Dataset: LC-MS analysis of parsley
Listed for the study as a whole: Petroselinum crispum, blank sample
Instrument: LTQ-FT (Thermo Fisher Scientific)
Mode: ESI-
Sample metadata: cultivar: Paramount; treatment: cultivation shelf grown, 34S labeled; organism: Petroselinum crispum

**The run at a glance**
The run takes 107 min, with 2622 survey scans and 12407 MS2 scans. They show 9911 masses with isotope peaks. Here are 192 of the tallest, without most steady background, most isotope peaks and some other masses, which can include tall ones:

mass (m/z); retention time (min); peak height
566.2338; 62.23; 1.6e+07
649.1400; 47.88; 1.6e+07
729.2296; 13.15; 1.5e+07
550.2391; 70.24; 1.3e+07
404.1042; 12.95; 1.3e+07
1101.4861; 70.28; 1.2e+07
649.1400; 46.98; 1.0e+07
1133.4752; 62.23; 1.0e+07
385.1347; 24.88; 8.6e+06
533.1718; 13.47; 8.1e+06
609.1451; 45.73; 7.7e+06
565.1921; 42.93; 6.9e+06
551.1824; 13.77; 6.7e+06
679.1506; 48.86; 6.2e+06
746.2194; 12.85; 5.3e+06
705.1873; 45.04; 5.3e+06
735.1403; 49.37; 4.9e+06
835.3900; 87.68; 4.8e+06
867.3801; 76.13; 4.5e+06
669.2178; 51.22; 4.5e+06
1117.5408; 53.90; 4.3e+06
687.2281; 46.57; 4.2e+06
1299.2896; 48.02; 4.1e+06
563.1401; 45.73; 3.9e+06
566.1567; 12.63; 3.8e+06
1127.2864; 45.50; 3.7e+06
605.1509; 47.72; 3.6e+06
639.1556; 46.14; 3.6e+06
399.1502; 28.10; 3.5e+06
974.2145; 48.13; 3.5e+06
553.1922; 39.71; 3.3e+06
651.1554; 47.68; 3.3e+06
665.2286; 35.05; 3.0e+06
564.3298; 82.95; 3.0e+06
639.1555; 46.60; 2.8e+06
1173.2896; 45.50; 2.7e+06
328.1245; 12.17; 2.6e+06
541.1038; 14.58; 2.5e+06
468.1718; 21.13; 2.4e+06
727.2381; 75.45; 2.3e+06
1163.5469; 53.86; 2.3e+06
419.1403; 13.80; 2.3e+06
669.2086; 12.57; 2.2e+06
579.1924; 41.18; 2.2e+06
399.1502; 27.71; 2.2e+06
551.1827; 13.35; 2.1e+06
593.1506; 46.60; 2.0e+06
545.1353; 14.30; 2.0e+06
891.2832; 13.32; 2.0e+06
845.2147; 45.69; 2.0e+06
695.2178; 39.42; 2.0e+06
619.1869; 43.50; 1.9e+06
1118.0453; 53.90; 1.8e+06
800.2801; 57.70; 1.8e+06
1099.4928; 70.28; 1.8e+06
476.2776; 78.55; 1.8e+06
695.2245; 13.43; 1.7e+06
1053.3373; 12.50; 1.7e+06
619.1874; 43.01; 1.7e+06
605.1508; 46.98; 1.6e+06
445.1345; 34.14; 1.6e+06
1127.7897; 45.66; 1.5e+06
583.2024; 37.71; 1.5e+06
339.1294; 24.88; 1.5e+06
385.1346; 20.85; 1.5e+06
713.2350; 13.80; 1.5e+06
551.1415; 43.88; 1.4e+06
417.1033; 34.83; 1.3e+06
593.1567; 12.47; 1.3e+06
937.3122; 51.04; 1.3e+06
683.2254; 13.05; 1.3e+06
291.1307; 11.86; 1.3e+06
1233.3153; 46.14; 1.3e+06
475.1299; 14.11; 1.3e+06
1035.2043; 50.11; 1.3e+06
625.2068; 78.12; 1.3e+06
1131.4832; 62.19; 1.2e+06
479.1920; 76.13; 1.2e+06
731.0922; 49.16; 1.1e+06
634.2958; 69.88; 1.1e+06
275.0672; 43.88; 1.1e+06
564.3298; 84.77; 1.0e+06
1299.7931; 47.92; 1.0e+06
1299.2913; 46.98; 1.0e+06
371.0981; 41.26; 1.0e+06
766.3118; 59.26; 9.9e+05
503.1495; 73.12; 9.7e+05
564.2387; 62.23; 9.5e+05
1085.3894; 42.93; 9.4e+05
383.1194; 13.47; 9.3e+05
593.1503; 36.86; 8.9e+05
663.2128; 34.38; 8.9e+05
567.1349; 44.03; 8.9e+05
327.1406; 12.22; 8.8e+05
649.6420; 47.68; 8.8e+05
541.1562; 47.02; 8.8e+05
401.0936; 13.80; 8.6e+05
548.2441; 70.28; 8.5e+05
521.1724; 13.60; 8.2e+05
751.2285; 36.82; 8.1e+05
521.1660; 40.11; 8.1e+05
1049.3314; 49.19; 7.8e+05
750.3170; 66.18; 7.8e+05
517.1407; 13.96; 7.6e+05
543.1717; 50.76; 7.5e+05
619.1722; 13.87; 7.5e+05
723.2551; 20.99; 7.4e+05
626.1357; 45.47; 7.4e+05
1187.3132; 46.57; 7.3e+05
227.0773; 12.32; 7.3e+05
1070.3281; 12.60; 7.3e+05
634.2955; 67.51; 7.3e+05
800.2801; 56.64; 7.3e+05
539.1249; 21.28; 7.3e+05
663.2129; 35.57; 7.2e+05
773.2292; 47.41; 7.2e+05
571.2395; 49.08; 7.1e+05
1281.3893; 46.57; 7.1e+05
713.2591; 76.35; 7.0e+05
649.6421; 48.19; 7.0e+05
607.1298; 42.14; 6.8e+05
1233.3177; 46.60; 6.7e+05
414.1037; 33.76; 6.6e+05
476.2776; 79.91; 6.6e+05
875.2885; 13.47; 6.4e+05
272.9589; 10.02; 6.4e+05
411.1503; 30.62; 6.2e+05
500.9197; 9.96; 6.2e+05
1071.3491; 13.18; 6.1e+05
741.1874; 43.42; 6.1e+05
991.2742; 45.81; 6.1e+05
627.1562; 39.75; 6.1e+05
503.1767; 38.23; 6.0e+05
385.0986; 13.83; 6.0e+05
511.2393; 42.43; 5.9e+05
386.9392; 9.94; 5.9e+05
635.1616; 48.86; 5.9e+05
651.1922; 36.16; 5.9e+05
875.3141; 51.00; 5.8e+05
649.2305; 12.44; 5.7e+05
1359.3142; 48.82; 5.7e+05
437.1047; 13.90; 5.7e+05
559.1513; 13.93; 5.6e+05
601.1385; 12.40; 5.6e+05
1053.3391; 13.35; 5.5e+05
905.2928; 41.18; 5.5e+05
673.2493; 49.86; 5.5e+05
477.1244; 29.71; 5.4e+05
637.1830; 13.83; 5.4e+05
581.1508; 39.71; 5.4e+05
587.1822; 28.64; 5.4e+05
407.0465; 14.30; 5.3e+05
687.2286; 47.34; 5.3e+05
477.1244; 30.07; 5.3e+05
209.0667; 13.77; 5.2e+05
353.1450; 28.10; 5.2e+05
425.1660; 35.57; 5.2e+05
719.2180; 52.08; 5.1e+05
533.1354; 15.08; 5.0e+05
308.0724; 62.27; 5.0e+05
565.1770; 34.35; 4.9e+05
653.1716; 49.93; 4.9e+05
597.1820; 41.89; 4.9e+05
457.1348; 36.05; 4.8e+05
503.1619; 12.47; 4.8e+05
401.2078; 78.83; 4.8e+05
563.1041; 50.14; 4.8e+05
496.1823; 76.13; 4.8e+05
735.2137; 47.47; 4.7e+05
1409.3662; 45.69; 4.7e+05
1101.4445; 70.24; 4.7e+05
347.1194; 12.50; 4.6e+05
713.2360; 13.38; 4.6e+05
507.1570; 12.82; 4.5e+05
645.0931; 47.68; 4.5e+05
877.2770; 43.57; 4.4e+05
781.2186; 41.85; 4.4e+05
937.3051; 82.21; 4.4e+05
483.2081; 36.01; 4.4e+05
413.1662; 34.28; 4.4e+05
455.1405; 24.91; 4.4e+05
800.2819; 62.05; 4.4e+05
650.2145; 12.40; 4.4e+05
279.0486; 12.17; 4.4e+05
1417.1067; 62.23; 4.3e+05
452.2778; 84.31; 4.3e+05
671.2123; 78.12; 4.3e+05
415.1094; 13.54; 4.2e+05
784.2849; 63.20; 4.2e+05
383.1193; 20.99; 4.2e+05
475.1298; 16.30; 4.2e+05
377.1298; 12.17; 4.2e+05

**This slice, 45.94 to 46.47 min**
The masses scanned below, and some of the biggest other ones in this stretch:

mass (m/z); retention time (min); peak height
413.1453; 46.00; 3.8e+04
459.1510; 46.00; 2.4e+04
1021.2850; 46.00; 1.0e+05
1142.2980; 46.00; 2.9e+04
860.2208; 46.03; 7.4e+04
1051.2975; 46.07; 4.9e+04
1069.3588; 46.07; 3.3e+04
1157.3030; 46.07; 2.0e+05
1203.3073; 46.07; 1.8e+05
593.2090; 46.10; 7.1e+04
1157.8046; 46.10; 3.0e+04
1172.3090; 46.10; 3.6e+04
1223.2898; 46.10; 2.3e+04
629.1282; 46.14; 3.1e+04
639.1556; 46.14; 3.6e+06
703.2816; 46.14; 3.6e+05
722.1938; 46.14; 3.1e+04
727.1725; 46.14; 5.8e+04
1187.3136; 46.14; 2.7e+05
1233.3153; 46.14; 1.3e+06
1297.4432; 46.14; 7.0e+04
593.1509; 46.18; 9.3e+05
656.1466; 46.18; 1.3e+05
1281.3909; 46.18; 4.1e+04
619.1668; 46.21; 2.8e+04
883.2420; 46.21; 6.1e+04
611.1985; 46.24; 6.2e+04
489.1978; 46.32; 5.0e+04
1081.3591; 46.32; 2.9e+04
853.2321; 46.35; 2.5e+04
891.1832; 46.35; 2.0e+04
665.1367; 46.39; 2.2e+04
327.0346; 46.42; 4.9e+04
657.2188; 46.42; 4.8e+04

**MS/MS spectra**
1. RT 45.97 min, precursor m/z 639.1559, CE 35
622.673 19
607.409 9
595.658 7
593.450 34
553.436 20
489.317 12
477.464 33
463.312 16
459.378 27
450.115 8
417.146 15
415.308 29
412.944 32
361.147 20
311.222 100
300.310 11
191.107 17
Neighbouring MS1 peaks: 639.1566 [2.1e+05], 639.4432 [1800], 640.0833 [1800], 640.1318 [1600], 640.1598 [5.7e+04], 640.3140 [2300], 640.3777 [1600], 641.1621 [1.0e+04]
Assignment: Best ion formula, uncertain: C28H31O17-. Much of the strong signal is not assigned to this ion.

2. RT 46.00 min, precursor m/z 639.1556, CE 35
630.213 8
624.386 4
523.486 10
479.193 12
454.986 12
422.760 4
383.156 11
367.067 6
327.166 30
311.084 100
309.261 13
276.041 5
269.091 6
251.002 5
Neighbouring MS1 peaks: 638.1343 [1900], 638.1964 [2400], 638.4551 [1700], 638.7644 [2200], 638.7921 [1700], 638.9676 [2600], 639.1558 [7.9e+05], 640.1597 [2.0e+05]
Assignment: The ion is C28H31O17-.

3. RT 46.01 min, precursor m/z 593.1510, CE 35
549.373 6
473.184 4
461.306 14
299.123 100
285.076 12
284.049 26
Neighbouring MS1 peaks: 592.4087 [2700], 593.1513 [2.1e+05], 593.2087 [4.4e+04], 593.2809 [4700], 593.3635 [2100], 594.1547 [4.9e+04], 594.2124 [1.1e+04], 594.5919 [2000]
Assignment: Elutes with scan 1, and together they fit one molecule, C27H30O15, as [M+HCOO]- there and [M-H]- here. So this ion is probably C27H29O15-.

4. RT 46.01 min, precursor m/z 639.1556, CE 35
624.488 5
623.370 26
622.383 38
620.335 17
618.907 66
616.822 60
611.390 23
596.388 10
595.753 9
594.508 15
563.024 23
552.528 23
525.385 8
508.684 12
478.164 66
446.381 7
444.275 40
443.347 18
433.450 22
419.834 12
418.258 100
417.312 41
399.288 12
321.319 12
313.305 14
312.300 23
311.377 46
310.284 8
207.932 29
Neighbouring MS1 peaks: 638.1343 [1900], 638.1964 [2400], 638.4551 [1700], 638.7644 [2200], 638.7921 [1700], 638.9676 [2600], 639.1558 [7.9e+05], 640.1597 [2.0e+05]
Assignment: Best ion formula, uncertain: C28H31O17-. Much of the strong signal is not assigned to this ion.

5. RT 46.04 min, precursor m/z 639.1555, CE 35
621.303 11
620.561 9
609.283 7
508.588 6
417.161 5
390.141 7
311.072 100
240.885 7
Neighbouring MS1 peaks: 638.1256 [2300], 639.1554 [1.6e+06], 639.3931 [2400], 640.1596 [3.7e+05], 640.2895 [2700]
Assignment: Best ion formula, uncertain: C28H31O17-. Estimated probability 0.89.
Peak formulas, by exact mass:
  m/z 311.072 C21H11O3-

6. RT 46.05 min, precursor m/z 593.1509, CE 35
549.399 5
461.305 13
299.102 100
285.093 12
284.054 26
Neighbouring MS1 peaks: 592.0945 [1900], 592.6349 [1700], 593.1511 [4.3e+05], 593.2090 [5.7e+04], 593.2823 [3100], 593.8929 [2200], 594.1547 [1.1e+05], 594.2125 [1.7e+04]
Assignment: Comes out with scan 1, and together they fit one molecule, C27H30O15, as [M+HCOO]- there and [M-H]- here. So this ion is probably C27H29O15-.

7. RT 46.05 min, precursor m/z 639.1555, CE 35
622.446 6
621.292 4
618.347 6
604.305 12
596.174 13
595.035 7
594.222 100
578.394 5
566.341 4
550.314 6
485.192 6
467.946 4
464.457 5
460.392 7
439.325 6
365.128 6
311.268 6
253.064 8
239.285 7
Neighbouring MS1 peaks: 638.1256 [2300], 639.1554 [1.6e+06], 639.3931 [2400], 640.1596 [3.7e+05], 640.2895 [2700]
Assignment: Best ion formula, uncertain: C28H31O17-. Much of the strong signal is not assigned to this ion.

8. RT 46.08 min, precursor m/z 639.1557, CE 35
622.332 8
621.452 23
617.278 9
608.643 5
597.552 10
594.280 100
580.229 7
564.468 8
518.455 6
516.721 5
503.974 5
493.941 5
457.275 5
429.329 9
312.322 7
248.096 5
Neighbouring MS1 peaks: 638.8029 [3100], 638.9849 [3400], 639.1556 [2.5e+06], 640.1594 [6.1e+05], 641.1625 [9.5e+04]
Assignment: Best ion formula, uncertain: C28H31O17-. Much of the strong signal is not assigned to this ion.

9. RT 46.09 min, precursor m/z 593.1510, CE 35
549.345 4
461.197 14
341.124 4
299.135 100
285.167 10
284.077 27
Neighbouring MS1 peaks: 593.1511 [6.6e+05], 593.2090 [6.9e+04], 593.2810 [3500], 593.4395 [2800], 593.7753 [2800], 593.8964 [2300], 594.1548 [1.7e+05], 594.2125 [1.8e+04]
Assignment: Appears at about the same time as scan 1, and the two masses fit one molecule, C27H30O15, as [M+HCOO]- there and [M-H]- here. The ion is then C27H29O15-.

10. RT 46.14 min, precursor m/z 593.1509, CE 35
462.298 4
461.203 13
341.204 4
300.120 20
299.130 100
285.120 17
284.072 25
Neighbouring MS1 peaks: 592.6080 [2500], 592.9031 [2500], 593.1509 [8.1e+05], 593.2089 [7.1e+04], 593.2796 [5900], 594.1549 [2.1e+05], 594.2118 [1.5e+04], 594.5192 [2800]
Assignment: Elutes with scan 1, and the two masses fit one molecule, C27H30O15, as [M+HCOO]- there and [M-H]- here. Likely 3'-Methoxyapiin, COc1cc(-c2cc(=O)c3c(O)cc(OC4OC(CO)C(O)C(O)C4OC4OCC(O)(CO)C4O)cc3o2)ccc1O or a close isomer (C27H30O15, [M-H]-). A better scan would help confirm this. Estimated probability 0.71.
Peak formulas, by exact mass:
  m/z 299.130 C18H19O4-

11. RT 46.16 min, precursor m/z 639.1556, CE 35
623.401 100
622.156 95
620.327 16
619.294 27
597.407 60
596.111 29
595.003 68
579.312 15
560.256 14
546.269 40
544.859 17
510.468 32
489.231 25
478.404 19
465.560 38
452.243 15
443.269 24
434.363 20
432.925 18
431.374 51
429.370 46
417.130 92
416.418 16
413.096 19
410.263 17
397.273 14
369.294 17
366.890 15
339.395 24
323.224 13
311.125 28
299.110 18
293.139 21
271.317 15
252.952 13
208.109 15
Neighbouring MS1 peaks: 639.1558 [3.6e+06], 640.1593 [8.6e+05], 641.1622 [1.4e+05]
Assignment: Comes out with scan 10, and the two masses fit one molecule, C27H30O15, as [M-H]- there and [M+HCOO]- here. The ion is then C28H31O17-.

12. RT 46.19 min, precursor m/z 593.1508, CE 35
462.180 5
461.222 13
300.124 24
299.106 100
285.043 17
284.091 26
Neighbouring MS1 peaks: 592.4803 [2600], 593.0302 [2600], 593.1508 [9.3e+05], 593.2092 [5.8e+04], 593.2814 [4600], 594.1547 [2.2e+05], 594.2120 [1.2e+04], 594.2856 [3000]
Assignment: This mass peaks at the same time as that of scan 1, and together they fit one molecule, C27H30O15, as [M+HCOO]- there and [M-H]- here. That would make the ion C27H29O15-.

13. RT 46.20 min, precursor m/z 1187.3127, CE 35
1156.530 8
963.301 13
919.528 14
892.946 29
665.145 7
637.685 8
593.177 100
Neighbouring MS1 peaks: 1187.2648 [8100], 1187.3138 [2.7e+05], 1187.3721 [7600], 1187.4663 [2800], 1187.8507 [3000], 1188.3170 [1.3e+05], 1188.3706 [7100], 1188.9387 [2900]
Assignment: Best ion formula, uncertain: C54H59O30-. Another ion of the same compound would help confirm this. Much of the strong signal is not assigned to this ion.

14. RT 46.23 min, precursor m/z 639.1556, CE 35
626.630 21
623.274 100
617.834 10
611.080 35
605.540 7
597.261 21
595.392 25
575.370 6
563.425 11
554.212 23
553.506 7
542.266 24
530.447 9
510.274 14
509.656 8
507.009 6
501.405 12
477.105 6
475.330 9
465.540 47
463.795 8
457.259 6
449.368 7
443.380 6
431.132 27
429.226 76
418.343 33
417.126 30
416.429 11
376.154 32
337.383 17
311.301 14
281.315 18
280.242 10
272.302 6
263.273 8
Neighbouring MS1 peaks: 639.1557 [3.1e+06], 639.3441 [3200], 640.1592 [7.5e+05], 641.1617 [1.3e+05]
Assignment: Elutes with scan 10, and together they fit one molecule, C27H30O15, as [M-H]- there and [M+HCOO]- here. That would make the ion C28H31O17-.

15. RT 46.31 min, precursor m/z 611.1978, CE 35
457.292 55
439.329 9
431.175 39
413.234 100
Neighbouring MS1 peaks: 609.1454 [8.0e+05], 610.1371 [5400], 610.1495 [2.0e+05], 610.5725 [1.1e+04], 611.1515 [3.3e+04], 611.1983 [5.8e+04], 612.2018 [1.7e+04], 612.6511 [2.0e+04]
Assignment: Best ion formula, uncertain: C28H35O15-. Estimated probability 0.81.
Ranked candidates for C28H36O15 [M-H]-:
  Neohesperidin dihydrochalcone, COc1ccc(CCC(=O)c2c(O)cc(OC3OC(CO)C(O)C(O)C3OC3OC(C)C(O)C(O)C3O)cc2O)cc1O: 0.26
  COc1ccc(CCC(=O)c2c(O)cc(OC3C(OC4C(O)OC(CO)C(O)C4O)OC(C)C(O)C3O)cc2O)cc1O: 0.04
  not listed: 0.70

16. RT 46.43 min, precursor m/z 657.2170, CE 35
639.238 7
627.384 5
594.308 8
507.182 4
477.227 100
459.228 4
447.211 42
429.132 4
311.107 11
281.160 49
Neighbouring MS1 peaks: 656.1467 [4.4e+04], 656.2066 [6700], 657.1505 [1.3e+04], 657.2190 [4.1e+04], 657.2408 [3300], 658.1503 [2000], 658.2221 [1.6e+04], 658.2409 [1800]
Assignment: Best ion formula, uncertain: C30H29N10O8-. Estimated probability 0.71.

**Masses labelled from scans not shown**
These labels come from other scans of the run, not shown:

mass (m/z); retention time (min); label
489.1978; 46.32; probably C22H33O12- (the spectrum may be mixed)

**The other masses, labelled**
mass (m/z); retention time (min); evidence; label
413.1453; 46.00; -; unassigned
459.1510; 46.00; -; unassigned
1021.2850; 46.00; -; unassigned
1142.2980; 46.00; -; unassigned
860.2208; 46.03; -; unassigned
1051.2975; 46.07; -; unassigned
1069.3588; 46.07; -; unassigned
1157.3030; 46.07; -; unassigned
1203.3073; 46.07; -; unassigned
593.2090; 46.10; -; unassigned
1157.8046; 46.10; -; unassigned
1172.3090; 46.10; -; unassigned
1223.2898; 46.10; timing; probably [M+Cl]- of the molecule that gives 1187.3136 (tentatively C54H60O30)
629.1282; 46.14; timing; probably [M+Cl]- of the molecule that gives 593.1509 (likely 3'-Methoxyapiin or an isomer)
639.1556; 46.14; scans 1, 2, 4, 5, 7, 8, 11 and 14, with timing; probably [M+HCOO]- of the molecule that gives 593.1509 (likely 3'-Methoxyapiin or an isomer)
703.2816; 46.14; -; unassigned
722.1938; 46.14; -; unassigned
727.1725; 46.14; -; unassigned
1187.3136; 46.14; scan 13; tentatively C54H59O30- (the spectrum may be mixed), which with 1233.3153 and 1223.2898 fits [M-H]- of C54H60O30
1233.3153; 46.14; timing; probably [M+HCOO]- of the molecule that gives 1187.3136 (tentatively C54H60O30)
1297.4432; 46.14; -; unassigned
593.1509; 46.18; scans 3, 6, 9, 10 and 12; likely 3'-Methoxyapiin or an isomer, C27H30O15 [M-H]-
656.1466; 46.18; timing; probably [M+NO3]- of the molecule that gives 593.1509 (likely 3'-Methoxyapiin or an isomer)
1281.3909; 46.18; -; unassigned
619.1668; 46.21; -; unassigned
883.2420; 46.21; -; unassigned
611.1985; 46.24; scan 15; tentatively C28H35O15-
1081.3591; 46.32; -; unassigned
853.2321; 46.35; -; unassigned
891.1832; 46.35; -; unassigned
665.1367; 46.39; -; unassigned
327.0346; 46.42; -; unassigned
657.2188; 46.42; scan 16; tentatively C30H29N10O8-

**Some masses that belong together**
- At 46.14 min, 3 masses probably come from one molecule, C54H60O30: 1187.3136 [M-H]-, 1233.3153 [M+HCOO]- and 1223.2898 [M+Cl]-.
- At 46.18 min, 4 masses probably come from one molecule, likely 3'-Methoxyapiin or an isomer (C27H30O15): 593.1509 [M-H]-, 639.1556 [M+HCOO]-, 629.1282 [M+Cl]- and 656.1466 [M+NO3]-.